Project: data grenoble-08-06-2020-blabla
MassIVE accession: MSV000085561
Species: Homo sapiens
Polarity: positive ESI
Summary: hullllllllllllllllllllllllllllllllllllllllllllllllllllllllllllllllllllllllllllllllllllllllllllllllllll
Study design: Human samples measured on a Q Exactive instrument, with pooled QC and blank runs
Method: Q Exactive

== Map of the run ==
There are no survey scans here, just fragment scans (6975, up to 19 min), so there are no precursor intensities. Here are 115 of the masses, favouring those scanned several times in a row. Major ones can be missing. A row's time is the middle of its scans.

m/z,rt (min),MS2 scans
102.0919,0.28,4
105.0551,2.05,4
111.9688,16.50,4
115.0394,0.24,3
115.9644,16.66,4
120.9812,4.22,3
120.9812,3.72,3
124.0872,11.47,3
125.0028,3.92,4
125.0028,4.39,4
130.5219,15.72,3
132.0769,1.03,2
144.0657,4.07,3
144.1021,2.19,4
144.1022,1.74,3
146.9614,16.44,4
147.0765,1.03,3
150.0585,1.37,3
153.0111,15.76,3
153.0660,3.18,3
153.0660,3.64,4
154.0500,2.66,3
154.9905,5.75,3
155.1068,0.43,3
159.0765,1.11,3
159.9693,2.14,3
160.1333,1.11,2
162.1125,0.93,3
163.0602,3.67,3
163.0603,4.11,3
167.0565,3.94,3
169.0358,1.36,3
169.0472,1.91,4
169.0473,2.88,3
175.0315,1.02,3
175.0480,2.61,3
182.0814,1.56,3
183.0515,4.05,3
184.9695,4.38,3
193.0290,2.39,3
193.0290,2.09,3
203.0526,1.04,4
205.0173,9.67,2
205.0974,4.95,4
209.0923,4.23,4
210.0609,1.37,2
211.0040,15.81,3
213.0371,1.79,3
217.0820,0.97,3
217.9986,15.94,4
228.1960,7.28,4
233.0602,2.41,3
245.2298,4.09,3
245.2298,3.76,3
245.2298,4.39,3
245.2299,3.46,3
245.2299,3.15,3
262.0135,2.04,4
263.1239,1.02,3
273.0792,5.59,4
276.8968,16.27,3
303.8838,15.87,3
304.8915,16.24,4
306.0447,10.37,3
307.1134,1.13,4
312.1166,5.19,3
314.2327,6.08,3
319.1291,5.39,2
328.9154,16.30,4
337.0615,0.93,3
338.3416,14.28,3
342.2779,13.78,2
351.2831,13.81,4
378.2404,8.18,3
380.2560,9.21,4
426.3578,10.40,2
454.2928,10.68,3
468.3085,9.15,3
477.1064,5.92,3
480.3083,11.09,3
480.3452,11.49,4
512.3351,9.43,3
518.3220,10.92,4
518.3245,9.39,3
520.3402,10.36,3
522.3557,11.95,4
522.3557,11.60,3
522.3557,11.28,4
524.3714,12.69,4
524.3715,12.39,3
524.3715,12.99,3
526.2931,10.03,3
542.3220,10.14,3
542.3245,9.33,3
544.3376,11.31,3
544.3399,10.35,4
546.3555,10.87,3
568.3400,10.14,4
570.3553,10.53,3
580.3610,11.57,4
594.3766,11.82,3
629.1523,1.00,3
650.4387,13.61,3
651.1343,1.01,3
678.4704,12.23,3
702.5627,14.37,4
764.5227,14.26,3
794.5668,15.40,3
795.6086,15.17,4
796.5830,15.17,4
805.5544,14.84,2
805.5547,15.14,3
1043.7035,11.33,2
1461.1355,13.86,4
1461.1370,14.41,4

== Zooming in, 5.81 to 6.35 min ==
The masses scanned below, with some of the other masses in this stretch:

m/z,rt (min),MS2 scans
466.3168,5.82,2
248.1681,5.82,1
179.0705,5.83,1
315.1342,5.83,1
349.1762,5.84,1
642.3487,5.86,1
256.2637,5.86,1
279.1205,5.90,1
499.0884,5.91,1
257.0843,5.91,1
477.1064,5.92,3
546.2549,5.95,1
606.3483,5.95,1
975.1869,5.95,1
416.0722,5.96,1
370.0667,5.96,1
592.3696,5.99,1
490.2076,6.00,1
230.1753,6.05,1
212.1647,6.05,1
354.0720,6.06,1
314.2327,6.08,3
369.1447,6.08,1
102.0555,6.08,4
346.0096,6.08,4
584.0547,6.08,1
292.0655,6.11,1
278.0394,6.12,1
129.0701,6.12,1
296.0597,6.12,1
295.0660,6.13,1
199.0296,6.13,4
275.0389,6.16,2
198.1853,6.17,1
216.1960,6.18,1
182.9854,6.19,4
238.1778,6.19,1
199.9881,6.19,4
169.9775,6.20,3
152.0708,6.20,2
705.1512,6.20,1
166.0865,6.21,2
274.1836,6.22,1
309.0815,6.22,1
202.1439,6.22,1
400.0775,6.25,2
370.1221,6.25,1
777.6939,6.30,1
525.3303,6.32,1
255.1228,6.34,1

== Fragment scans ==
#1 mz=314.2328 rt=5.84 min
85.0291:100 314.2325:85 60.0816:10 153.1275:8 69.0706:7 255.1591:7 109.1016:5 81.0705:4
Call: CAR 10:1, C17H31NO4, [M+H]+; acylcarnitine by its class-specific fragments.
Peak formulas, by exact mass:
  m/z 60.0816 C3H10N+
  m/z 69.0706 C5H9+
  m/z 81.0705 C6H9+
  m/z 85.0291 C4H5O2+
  m/z 109.1016 C8H13+
  m/z 153.1275 C10H17O+
  m/z 314.2325 C17H32NO4+ (precursor)

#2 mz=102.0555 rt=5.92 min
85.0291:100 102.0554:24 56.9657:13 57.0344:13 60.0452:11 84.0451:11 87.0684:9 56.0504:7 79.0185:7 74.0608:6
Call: Ion C4H8NO2+, likely [M+H]+ of C4H7NO2; structure open. (p = 0.75).
Candidates for C4H7NO2 [M+H]+, with the chance of each:
  0.27 Acetoacetamide, CC(=O)CC(N)=O
  0.73 not listed
Peak formulas, by exact mass:
  m/z 56.0504 C3H6N+ loss of CH2O2
  m/z 57.0344 C3H5O+ loss of CH3NO
  m/z 60.0452 C2H6NO+ loss of C2H2O
  m/z 74.0608 C3H8NO+ loss of CO
  m/z 84.0451 C4H6NO+ loss of H2O
  m/z 85.0291 C4H5O2+ loss of NH3
  m/z 102.0554 C4H8NO2+ (precursor)

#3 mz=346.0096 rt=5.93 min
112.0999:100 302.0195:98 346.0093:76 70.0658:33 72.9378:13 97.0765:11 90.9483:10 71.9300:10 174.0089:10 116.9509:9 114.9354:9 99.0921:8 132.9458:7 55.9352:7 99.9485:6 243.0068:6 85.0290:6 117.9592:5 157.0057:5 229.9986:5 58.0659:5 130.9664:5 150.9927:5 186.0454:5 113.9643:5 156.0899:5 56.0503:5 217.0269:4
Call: Probably not a sample metabolite as such: iron adduct ion, FeC10H14N2O8+. (p = 0.67)

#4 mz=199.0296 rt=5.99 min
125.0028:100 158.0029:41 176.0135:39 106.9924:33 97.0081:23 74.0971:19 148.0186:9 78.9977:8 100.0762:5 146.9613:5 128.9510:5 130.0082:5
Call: No confident match or formula.

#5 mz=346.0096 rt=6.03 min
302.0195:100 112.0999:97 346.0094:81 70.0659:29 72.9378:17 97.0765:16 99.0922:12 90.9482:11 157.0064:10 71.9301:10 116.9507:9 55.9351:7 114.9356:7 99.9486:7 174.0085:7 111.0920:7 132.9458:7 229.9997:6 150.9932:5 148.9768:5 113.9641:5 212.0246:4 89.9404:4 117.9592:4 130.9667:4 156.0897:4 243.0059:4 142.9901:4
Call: Probably not a sample metabolite as such: iron adduct ion, FeC10H14N2O8+. (p = 0.67)

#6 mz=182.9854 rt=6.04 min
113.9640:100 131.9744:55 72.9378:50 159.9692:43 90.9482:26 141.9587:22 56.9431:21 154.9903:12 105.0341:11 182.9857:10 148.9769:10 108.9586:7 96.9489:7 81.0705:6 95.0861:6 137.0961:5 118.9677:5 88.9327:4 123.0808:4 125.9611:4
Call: Likely inorganic or metal-containing ion. A better scan would help confirm this. (p = 0.78)

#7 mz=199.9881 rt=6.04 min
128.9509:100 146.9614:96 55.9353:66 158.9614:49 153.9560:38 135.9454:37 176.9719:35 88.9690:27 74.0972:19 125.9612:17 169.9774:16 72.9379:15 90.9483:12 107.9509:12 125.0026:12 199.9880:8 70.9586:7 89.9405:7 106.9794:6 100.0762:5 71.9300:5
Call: Likely inorganic or metal-containing ion. (p = 0.80)

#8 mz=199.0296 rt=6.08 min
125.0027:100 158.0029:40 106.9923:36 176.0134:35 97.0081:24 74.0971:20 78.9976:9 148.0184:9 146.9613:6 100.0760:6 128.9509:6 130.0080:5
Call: No annotation.

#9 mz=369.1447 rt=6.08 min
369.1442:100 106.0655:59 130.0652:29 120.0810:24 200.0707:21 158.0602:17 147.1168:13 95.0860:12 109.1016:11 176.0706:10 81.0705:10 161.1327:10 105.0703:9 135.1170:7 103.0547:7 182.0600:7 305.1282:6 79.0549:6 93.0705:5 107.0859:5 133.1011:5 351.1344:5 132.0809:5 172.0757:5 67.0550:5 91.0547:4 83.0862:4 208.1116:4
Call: Ion C20H21N2O5+, likely [M+H]+ of C20H20N2O5; structure open. (p = 0.80). Likely class: Carboxylic acids and derivatives.
Peak formulas, by exact mass:
  m/z 67.0550 C5H7+
  m/z 79.0549 C6H7+
  m/z 81.0705 C6H9+
  m/z 83.0862 C6H11+
  m/z 91.0547 C7H7+
  m/z 93.0705 C7H9+
  m/z 95.0860 C7H11+
  m/z 103.0547 C8H7+
  m/z 105.0703 C8H9+
  m/z 106.0655 C7H8N+
  m/z 107.0859 C8H11+
  m/z 109.1016 C8H13+
  m/z 120.0810 C8H10N+
  m/z 130.0652 C9H8N+
  m/z 132.0809 C9H10N+
  m/z 133.1011 C10H13+
  m/z 135.1170 C10H15+
  m/z 147.1168 C11H15+
  m/z 158.0602 C10H8NO+
  m/z 161.1327 C12H17+
  m/z 172.0757 C11H10NO+
  m/z 176.0706 C10H10NO2+
  m/z 182.0600 C12H8NO+
  m/z 200.0707 C12H10NO2+
  m/z 351.1344 C20H19N2O4+ loss of H2O
  m/z 369.1442 C20H21N2O5+ (precursor)

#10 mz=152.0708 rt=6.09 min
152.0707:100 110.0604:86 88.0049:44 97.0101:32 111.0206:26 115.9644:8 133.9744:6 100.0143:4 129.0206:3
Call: Acetaminophen, CC(=O)Nc1ccc(O)cc1; C8H9NO2, [M+H]+. No standard was run.

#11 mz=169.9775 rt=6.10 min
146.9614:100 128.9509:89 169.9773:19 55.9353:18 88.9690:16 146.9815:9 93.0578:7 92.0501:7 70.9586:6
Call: Likely inorganic or metal-containing ion. (p = 0.80)

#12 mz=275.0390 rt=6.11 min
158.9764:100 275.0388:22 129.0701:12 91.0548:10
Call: Ion formula probably C16H13Cl2+. (p = 0.80).
Peak formulas, by exact mass:
  m/z 91.0548 C7H7+
  m/z 129.0701 C10H9+
  m/z 158.9764 C7H5Cl2+
  m/z 275.0388 C16H13Cl2+ (precursor)

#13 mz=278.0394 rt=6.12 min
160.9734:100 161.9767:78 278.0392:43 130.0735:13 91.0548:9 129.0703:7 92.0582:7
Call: Likely inorganic or metal-containing ion. (p = 0.80)

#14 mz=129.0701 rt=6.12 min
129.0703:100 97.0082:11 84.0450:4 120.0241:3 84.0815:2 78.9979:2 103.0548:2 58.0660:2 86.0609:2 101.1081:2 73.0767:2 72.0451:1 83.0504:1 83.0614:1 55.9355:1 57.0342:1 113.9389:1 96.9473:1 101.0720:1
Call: Low-mass fragments fit 103.0548 C8H7+.

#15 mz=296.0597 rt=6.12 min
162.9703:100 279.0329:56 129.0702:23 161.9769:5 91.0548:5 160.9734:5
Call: Candidate ion formulas, none certain: C13H14NO5S+ 0.51. Assuming C13H14NO5S+: assigned product ions: 279.0329 C13H11O5S+, 162.9703 C4H3O5S+, 129.0702 C10H9+, 91.0548 C7H7+.

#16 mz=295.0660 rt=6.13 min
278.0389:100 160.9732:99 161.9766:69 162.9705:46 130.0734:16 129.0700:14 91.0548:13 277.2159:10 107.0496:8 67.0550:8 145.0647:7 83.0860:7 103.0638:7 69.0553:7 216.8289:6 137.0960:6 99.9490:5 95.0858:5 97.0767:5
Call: Low-mass fragments fit 97.0767 C5H9N2+, 91.0548 C7H7+, 83.0860 C6H11+, 67.0550 C5H7+.

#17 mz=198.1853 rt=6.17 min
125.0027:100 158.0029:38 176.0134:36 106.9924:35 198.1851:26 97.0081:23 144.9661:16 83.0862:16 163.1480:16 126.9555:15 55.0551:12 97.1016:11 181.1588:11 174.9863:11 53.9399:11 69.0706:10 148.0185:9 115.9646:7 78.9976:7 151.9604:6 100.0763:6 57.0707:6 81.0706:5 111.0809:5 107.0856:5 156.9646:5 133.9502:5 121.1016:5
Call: Ion formula probably C12H24NO+. Some main peaks are unassigned, so the spectrum may be mixed.

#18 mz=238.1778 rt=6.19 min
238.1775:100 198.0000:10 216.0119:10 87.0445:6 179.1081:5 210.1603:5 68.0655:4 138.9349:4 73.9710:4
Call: The ion is C12H25NNaO2+. Another ion of the same compound would help confirm this.

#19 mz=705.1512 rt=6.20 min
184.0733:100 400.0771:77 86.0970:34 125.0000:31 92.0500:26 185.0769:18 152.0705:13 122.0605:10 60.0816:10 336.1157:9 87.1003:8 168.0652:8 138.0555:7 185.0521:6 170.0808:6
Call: Low-mass fragments fit 138.0555 C7H8NO2+, 122.0605 C7H8NO+, 92.0500 C6H6N+, 86.0970 C5H12N+.

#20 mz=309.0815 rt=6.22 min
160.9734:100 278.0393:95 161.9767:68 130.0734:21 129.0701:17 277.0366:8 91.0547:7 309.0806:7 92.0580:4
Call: Mass differences fit CH5N to 278.0393. Low-mass fragments fit 91.0547 C7H7+.

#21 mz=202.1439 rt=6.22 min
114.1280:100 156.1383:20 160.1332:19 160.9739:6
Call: Likely N-Acetylaminooctanoic acid, CCCCCCC(NC(C)=O)C(=O)O (C10H19NO3, [M+H]+). (p = 0.73). Likely class: Carboxylic acids and derivatives.
Candidates for C10H19NO3 [M+H]+, with the chance of each:
  0.73 N-Acetylaminooctanoic acid, CCCCCCC(NC(C)=O)C(=O)O
  0.27 not listed
Peak formulas, by exact mass:
  m/z 114.1280 C7H16N+ loss of C3H4O3
  m/z 156.1383 C9H18NO+ loss of CH2O2
  m/z 160.1332 C8H18NO2+ loss of C2H2O

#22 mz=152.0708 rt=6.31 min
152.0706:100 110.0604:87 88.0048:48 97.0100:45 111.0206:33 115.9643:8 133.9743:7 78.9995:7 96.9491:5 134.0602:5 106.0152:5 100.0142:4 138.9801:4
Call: Acetaminophen, CC(=O)Nc1ccc(O)cc1; C8H9NO2, [M+H]+. No standard was run.

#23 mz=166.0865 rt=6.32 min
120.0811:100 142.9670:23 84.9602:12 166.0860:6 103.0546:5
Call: Ion formula probably C9H12NO2+. A better scan would help confirm this. (p = 0.88).
Peak formulas, by exact mass:
  m/z 103.0546 C8H7+ loss of CH5NO2
  m/z 120.0811 C8H10N+ loss of CH2O2
  m/z 166.0860 C9H12NO2+ (precursor)

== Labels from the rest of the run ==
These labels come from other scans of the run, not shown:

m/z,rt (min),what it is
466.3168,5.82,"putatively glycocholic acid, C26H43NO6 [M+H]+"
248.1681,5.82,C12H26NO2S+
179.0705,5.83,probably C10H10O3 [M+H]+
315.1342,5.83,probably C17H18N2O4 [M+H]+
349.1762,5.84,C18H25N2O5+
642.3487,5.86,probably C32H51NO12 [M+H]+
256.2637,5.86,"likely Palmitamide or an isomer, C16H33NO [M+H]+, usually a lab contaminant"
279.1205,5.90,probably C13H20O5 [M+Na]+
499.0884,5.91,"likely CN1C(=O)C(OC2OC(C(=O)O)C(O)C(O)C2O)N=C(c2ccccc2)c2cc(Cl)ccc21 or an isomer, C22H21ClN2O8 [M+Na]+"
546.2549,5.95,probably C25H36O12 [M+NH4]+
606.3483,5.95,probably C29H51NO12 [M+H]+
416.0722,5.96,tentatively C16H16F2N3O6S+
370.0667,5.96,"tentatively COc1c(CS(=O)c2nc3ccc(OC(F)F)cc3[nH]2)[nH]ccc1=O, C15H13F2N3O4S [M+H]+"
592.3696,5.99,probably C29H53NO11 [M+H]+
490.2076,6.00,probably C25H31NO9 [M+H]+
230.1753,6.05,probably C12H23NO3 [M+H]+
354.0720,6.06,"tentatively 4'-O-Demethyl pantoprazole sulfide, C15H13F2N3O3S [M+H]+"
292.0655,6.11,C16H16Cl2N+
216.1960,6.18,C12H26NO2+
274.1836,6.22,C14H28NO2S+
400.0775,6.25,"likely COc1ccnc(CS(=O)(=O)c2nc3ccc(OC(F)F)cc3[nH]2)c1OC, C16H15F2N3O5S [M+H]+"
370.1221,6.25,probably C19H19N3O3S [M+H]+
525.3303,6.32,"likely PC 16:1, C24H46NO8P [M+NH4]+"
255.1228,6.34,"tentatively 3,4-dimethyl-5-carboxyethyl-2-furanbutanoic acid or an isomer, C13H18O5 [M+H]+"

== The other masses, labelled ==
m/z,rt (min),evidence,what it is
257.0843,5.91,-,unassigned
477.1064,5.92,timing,probably [M+H]+ of the molecule that gives 499.0884 (C22H21ClN2O8)
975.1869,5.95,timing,probably [2M+Na]+ of the molecule that gives 499.0884 (C22H21ClN2O8)
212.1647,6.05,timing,probably [M+H-H2O]+ of the molecule that gives 230.1753 (C12H23NO3)
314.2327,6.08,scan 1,"CAR 10:1, C17H31NO4 [M+H]+"
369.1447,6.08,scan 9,probably C20H20N2O5 [M+H]+
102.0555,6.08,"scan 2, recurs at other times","probably C4H7NO2 [M+H]+ (perhaps background, or a peak's tail)"
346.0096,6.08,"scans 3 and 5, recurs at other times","probably an iron adduct ion (perhaps background, or a peak's tail)"
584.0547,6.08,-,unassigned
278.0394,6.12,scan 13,probably an inorganic or metal-containing ion
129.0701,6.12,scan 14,unassigned
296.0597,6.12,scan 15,unassigned
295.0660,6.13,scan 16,unassigned
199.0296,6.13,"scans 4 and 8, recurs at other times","unassigned (perhaps background, or a peak's tail)"
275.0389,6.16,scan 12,tentatively C16H13Cl2+
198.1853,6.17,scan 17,tentatively C12H24NO+ (the spectrum may be mixed)
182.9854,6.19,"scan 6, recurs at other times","probably an inorganic or metal-containing ion (perhaps background, or a peak's tail)"
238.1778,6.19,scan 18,probably C12H25NNaO2+
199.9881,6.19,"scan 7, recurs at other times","probably an inorganic or metal-containing ion (perhaps background, or a peak's tail)"
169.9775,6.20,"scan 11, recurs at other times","probably an inorganic or metal-containing ion (perhaps background, or a peak's tail)"
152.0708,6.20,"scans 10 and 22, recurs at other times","likely Acetaminophen, C8H9NO2 [M+H]+ (perhaps background, or a peak's tail)"
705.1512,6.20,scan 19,unassigned
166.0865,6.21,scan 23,tentatively C9H12NO2+
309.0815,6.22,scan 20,unassigned
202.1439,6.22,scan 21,"likely N-Acetylaminooctanoic acid, C10H19NO3 [M+H]+"
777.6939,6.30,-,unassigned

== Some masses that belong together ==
- At 5.91 min, 3 masses probably come from one molecule, likely CN1C(=O)C(OC2OC(C(=O)O)C(O)C(O)C2O)N=C(c2ccccc2)c2cc(Cl)ccc21 or an isomer (C22H21ClN2O8): 499.0884 [M+Na]+, 477.1064 [M+H]+ and 975.1869 [2M+Na]+.
- At 6.05 min, 2 masses probably come from one molecule, C12H23NO3: 230.1753 [M+H]+ and 212.1647 [M+H-H2O]+.